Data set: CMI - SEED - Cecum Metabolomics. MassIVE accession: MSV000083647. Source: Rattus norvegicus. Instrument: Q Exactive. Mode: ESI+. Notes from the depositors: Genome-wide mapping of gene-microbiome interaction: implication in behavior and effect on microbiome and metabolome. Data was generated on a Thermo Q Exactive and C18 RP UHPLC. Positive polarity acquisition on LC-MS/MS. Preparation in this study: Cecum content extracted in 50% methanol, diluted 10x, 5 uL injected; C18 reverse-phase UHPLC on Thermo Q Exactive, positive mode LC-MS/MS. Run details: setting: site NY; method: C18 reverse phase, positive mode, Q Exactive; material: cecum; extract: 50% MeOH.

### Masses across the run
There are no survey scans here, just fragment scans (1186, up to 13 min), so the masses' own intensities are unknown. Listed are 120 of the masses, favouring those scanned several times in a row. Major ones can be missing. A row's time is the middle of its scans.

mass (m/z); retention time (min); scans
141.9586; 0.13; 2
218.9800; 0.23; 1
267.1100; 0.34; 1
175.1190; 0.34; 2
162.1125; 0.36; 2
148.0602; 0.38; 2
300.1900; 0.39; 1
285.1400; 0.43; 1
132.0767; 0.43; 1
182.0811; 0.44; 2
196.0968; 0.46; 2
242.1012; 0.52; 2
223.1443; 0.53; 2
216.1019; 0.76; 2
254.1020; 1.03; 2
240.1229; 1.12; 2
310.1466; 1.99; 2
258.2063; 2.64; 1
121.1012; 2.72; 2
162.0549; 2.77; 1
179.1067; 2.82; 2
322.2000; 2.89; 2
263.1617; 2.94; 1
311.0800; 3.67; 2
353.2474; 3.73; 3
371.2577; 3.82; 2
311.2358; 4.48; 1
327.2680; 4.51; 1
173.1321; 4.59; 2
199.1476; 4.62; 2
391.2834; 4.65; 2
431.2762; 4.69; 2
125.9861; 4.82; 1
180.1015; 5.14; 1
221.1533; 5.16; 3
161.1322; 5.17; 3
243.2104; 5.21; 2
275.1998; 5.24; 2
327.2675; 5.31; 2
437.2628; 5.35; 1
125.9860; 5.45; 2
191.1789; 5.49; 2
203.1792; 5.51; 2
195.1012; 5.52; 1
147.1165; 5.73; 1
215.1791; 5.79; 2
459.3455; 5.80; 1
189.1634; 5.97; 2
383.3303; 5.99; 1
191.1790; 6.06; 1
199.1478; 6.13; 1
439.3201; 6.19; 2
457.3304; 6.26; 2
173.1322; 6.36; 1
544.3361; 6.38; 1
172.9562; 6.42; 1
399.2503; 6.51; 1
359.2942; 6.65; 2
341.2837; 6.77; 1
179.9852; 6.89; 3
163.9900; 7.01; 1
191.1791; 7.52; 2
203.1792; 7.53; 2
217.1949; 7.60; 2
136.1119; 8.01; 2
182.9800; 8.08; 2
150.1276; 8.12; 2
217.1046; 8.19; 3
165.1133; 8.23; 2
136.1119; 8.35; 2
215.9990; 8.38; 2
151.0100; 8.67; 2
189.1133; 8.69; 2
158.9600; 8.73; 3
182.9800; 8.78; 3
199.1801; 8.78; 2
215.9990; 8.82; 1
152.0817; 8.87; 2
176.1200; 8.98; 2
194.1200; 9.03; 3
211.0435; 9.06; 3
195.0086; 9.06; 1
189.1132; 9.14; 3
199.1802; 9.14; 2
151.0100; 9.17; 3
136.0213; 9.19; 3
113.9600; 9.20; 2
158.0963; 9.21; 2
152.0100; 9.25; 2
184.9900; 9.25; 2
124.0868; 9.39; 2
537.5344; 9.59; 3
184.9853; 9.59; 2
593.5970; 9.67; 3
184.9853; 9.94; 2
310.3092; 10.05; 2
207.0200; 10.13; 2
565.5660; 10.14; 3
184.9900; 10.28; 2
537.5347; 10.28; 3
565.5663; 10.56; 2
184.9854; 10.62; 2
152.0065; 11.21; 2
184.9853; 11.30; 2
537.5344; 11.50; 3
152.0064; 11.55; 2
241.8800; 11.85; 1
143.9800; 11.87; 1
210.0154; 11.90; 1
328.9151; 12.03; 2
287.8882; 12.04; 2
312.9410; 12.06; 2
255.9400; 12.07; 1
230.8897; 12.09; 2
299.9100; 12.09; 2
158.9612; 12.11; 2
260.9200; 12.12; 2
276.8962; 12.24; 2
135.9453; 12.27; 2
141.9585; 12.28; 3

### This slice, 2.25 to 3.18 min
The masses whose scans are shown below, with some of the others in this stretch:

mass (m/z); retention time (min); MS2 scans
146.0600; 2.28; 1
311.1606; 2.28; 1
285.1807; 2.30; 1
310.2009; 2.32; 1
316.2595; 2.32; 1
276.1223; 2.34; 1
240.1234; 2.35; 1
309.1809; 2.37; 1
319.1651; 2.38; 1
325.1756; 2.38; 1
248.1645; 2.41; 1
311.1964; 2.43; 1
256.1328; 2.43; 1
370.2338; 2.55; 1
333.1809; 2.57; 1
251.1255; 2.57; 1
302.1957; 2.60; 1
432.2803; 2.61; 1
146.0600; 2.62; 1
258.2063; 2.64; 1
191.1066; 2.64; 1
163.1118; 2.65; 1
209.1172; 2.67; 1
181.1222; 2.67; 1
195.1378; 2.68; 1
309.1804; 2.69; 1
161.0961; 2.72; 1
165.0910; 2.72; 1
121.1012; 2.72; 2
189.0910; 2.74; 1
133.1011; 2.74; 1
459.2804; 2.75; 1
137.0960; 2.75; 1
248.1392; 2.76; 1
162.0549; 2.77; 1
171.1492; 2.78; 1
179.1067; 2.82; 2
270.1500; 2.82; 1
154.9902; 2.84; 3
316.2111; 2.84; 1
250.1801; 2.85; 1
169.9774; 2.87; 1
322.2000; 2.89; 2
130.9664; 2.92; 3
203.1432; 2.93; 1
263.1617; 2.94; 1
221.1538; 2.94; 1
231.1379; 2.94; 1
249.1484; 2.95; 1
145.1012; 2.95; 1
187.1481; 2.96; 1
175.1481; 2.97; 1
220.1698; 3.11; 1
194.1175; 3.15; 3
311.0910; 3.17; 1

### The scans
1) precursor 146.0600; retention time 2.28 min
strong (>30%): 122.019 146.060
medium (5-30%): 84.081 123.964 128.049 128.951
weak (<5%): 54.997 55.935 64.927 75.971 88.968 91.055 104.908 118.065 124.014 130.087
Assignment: The ion is C9H8NO+.

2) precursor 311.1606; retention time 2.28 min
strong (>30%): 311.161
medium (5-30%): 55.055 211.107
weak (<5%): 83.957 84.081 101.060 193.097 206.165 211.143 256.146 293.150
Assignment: Best ion formula, uncertain: C15H23N2O5+. Confidence 0.68.
Chance of each structure for C15H22N2O5 [M+H]+: 5-[[3-(4-carboxybutoxy)-2-pyridinyl]amino]pentanoic acid, O=C(O)CCCCNc1ncccc1OCCCCC(=O)O 0.31; O=C(O)CCCCN(CCCCC(=O)O)c1ncccc1O (in silico) 0.03; none of these 0.66
Peak formulas, by exact mass: 311.161 = C15H23N2O5+ precursor; 293.150 = C15H21N2O4+ loss of H2O; 211.143 = C11H19N2O2+; 211.107 = C10H15N2O3+; 206.165 = C14H22O+•; 193.097 = C10H13N2O2+; 101.060 = C5H9O2+; 84.081 = C5H10N+; 55.055 = C4H7+

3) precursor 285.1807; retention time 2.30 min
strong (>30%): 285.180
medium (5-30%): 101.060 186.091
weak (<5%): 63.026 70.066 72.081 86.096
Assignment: Likely formula C14H24N2O4 ([M+H]+, ion C14H25N2O4+). A better scan would help confirm this. Confidence 0.78.
Peak formulas, by exact mass: 285.180 = C14H25N2O4+ precursor; 186.091 = C12H12NO+; 101.060 = C5H9O2+; 86.096 = C5H12N+; 72.081 = C4H10N+; 70.066 = C4H8N+

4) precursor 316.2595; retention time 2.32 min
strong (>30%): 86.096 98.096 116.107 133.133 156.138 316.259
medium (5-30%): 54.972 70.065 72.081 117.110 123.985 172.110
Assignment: Formula candidates: C16H34N3O3+ 0.53. Top candidate: [M+H]+ of C16H33N3O3. If C16H34N3O3+: assigned ions: 156.138 C9H18NO+, 133.133 C6H17N2O+, 116.107 C6H14NO+, 98.096 C6H12N+, 86.096 C5H12N+, 72.081 C4H10N+, 70.065 C4H8N+.

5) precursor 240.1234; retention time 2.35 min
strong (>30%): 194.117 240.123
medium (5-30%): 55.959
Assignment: Likely formula C12H17NO4 ([M+H]+, ion C12H18NO4+). Confidence 0.83. Class: Carboxylic acids and derivatives. A better scan would help confirm this.
Peak formulas, by exact mass: 240.123 = C12H18NO4+ precursor; 194.117 = C11H16NO2+ loss of CH2O2

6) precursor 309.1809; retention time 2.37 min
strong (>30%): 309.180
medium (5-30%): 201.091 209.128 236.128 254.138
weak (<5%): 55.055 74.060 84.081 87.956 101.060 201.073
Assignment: Likely formula C16H24N2O4 ([M+H]+, ion C16H25N2O4+). A better scan would help confirm this. Confidence 0.80.
Peak formulas, by exact mass: 309.180 = C16H25N2O4+ precursor; 254.138 = C13H20NO4+ loss of C3H5N; 236.128 = C13H18NO3+ loss of C3H7NO; 209.128 = C11H17N2O2+; 201.091 = C13H13O2+; 101.060 = C5H9O2+; 84.081 = C5H10N+; 74.060 = C3H8NO+; 55.055 = C4H7+

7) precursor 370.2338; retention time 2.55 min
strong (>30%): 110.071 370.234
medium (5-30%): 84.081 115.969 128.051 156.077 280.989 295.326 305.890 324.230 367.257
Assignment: Small ions: 156.077 C6H10N3O2+, 110.071 C5H8N3+, 84.081 C5H10N+. Often a marker: 110.071 (histidine immonium); isomers are possible.

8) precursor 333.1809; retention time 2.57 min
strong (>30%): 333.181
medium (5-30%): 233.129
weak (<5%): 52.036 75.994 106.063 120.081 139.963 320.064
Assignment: Best ion formula, uncertain: C18H25N2O4+. A better scan would help confirm this. Confidence 0.85.
Peak formulas, by exact mass: 333.181 = C18H25N2O4+ precursor; 233.129 = C13H17N2O2+; 120.081 = C8H10N+

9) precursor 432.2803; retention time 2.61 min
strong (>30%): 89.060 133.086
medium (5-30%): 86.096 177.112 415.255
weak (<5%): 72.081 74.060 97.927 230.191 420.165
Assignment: [M+NH4]+ of C18H38O10, probably Nonaethylene glycol, OCCOCCOCCOCCOCCOCCOCCOCCOCCO. Confidence 0.87.
Chance of each structure for C18H38O10 [M+NH4]+: Nonaethylene glycol, OCCOCCOCCOCCOCCOCCOCCOCCOCCO 0.87; none of these 0.13
Peak formulas, by exact mass: 415.255 = C18H39O10+ loss of NH3; 177.112 = C8H17O4+; 133.086 = C6H13O3+; 89.060 = C4H9O2+

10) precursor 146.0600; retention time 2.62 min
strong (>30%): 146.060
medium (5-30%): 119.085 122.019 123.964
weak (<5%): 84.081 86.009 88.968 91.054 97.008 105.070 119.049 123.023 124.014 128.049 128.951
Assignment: The ion is C9H8NO+.

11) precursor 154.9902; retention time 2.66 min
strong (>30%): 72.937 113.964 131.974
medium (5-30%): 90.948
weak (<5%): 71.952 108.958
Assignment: Likely inorganic or metal-containing ion. Confidence 0.80.

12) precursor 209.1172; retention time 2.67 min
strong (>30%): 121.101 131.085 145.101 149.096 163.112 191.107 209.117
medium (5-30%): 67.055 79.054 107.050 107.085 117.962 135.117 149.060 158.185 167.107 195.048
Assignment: [M+H-H2O]+ of C12H18O4; a weak lead is 12-hydroxyjasmonic acid, O=C(O)CC1CCC(=O)C1CC=CCCO or something close to it. Confidence 0.61.
Chance of each structure for C12H18O4 [M+H-H2O]+: 12-hydroxyjasmonic acid, O=C(O)CC1CCC(=O)C1CC=CCCO 0.22; 4'-hydroxyjasmonic acid, CC(O)C=CCC1C(=O)CCC1CC(=O)O 0.06; none of these 0.72
Peak formulas, by exact mass: 209.117 = C12H17O3+ precursor; 191.107 = C12H15O2+ loss of H2O; 167.107 = C10H15O2+ loss of C2H2O; 163.112 = C11H15O+ loss of CH2O2; 149.096 = C10H13O+ loss of C2H4O2; 149.060 = C9H9O2+ loss of C3H8O; 145.101 = C11H13+ loss of CH2O2 + H2O; 135.117 = C10H15+ loss of C2H2O3; 131.085 = C10H11+ loss of C2H6O3; 121.101 = C9H13+ loss of C3H4O3; 107.085 = C8H11+; 107.050 = C7H7O+; 79.054 = C6H7+; 67.055 = C5H7+

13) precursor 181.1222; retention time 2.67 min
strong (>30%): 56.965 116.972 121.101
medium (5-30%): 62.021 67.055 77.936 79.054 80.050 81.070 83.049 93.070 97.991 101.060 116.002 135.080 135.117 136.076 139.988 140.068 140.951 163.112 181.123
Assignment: Likely formula C11H16O2 ([M+H]+, ion C11H17O2+). Much of the strong signal is not assigned to this ion.

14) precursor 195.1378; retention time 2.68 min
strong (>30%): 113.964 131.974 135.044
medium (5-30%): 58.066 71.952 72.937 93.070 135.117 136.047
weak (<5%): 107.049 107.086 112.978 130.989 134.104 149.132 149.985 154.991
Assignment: Likely formula C12H18O2 ([M+H]+, ion C12H19O2+). Much of the strong signal is not assigned to this ion.

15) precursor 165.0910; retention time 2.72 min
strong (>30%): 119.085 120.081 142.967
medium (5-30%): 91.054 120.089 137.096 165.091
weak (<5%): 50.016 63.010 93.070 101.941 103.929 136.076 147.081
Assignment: Mass differences fit CO to 137.096, CH2O2 to 119.085. Small ions: 137.096 C9H13O+, 120.081 C8H10N+, 119.085 C9H11+, 91.054 C7H7+. Often a marker: 120.081 (phenylalanine immonium), 91.054 (benzyl or tropylium); isomers are possible.

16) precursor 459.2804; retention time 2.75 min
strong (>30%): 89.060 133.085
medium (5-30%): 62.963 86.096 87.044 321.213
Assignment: Small ions: 89.060 C4H9O2+, 87.044 C4H7O2+, 86.096 C5H12N+. Often a marker: 89.060 (polyethylene glycol unit), 86.096 (leucine or isoleucine immonium); isomers are possible. Formula candidates: C21H39N4O7+ 0.27.

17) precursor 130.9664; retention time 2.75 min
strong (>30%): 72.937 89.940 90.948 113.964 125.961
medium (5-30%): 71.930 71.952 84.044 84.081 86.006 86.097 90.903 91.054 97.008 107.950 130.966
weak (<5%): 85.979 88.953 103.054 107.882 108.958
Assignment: Likely inorganic or metal-containing ion. Confidence 0.80.

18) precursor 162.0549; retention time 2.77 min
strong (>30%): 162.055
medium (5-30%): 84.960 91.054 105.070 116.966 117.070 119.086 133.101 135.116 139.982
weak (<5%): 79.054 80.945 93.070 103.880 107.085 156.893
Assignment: Best ion formula, uncertain: C9H8NO2+. A better scan would help confirm this.

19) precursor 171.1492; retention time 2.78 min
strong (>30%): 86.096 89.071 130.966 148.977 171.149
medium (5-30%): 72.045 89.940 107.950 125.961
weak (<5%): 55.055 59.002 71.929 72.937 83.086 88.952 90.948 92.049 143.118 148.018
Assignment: Best ion formula, uncertain: C9H19N2O+. Much of the strong signal is not assigned to this ion.

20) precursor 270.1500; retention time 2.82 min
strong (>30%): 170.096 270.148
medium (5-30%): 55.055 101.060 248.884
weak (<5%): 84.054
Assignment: Likely formula C17H20NO2 ([M]+, ion C17H20NO2+). Confidence 0.79.
Chance of each structure for C17H20NO2 [M]+: O=C(O)CCCC[n+]1ccc(Cc2ccccc2)cc1 (in silico) 0.09; O=C(O)CCCC[n+]1cccc(Cc2ccccc2)c1 (in silico) 0.08; none of these 0.83
Peak formulas, by exact mass: 270.148 = C17H20NO2+ precursor; 170.096 = C12H12N+; 101.060 = C5H9O2+; 55.055 = C4H7+

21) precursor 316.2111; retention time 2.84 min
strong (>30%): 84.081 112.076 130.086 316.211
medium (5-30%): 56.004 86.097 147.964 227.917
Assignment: Likely formula C16H29NO5 ([M+H]+, ion C16H30NO5+). Confidence 0.72.
Peak formulas, by exact mass: 316.211 = C16H30NO5+ precursor; 130.086 = C6H12NO2+; 112.076 = C6H10NO+; 86.097 = C5H12N+; 84.081 = C5H10N+

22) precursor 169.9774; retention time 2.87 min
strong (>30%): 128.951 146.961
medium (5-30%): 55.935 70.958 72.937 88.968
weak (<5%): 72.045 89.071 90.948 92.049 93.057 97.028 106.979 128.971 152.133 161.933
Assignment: Likely inorganic or metal-containing ion. Confidence 0.80.

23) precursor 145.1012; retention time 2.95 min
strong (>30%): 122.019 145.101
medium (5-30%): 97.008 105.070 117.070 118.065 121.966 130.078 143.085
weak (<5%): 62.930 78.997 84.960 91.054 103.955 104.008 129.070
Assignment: The ion is C11H13+. A better scan would help confirm this. Much of the strong signal is not assigned to this ion.

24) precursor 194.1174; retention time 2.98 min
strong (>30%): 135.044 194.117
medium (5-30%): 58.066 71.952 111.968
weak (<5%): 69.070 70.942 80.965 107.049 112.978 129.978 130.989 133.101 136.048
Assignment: Likely formula C11H16NO2 ([M]+, ion C11H16NO2+). Confidence 0.81.
Chance of each structure for C11H16NO2 [M]+: (4-carboxyphenyl)methyl-trimethylazanium, C[N+](C)(C)Cc1ccc(C(=O)O)cc1 0.48; (3-carboxyphenyl)methyl-trimethylazanium, C[N+](C)(C)Cc1cccc(C(=O)O)c1 0.03; none of these 0.49
Peak formulas, by exact mass: 194.117 = C11H16NO2+ precursor; 135.044 = C8H7O2+ loss of C3H9N; 58.066 = C3H8N+

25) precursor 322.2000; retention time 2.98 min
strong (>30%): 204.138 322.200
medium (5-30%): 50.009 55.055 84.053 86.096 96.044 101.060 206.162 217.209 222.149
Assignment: Best ion formula, uncertain: C18H28NO4+. Confidence 0.76.
Peak formulas, by exact mass: 322.200 = C18H28NO4+ precursor; 222.149 = C13H20NO2+; 204.138 = C13H18NO+; 101.060 = C5H9O2+; 96.044 = C5H6NO+; 86.096 = C5H12N+; 55.055 = C4H7+

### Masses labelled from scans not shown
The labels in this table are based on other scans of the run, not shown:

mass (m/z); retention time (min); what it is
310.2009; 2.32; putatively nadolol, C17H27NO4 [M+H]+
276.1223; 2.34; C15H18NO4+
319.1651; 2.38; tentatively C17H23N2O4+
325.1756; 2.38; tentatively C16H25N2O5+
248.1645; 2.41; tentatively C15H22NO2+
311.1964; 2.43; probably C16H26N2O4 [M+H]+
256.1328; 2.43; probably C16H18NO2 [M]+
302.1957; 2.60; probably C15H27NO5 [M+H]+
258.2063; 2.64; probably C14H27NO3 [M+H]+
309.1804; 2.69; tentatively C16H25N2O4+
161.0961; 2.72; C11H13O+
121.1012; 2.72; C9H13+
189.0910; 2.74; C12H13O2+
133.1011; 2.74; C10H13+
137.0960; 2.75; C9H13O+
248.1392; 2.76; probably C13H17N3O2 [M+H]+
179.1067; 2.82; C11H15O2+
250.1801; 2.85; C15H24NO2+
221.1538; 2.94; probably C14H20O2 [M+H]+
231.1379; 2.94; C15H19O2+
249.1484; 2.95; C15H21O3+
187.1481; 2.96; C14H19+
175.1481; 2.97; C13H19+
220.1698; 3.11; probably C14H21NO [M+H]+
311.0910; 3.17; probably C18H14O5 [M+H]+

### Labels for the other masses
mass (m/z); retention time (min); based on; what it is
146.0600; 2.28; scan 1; probably C9H8NO+
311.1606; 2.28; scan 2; tentatively C15H23N2O5+
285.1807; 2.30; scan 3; probably C14H24N2O4 [M+H]+
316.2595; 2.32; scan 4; unlabelled
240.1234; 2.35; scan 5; probably C12H17NO4 [M+H]+
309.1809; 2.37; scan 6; probably C16H24N2O4 [M+H]+
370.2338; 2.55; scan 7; unlabelled
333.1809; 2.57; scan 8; tentatively C18H25N2O4+
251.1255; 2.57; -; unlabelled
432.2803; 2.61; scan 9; likely Nonaethylene glycol, C18H38O10 [M+NH4]+, usually a lab contaminant
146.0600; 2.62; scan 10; probably C9H8NO+
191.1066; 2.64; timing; probably [M+H-2H2O]+ of the molecule that gives 209.1172 (tentatively 12-hydroxyjasmonic acid or an isomer)
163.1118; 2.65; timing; probably [M+H-H2O]+ of the molecule that gives 181.1222 (C11H16O2)
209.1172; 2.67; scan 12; tentatively 12-hydroxyjasmonic acid or an isomer, C12H18O4 [M+H-H2O]+
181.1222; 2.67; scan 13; probably C11H16O2 [M+H]+ (the spectrum may be mixed)
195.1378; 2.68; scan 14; probably C12H18O2 [M+H]+ (the spectrum may be mixed)
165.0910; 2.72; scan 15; unlabelled
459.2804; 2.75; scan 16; unlabelled
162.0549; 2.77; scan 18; tentatively C9H8NO2+
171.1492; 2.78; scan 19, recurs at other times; tentatively C9H19N2O+ (the spectrum may be mixed) (perhaps background, or a peak's tail)
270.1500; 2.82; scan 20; probably C17H20NO2 [M]+
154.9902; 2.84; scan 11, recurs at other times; probably an inorganic or metal-containing ion (perhaps background, or a peak's tail)
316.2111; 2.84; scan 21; probably C16H29NO5 [M+H]+
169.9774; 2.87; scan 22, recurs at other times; probably an inorganic or metal-containing ion (perhaps background, or a peak's tail)
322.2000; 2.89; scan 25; tentatively C18H28NO4+
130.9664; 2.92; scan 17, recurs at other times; probably an inorganic or metal-containing ion (perhaps background, or a peak's tail)
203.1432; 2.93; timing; probably [M+H-H2O]+ of the molecule that gives 221.1538 (C14H20O2)
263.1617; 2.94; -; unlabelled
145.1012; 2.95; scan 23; probably C11H13+ (the spectrum may be mixed)
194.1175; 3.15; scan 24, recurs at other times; probably C11H16NO2 [M]+ (perhaps background, or a peak's tail)

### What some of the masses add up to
- At 2.67 min, 2 masses probably come from one molecule, tentatively 12-hydroxyjasmonic acid or an isomer (C12H18O4): 209.1172 [M+H-H2O]+ and 191.1066 [M+H-2H2O]+.
- At 2.67 min, 2 masses probably come from one molecule, C11H16O2: 181.1222 [M+H]+ and 163.1118 [M+H-H2O]+.
- At 2.94 min, 2 masses probably come from one molecule, C14H20O2: 221.1538 [M+H]+ and 203.1432 [M+H-H2O]+.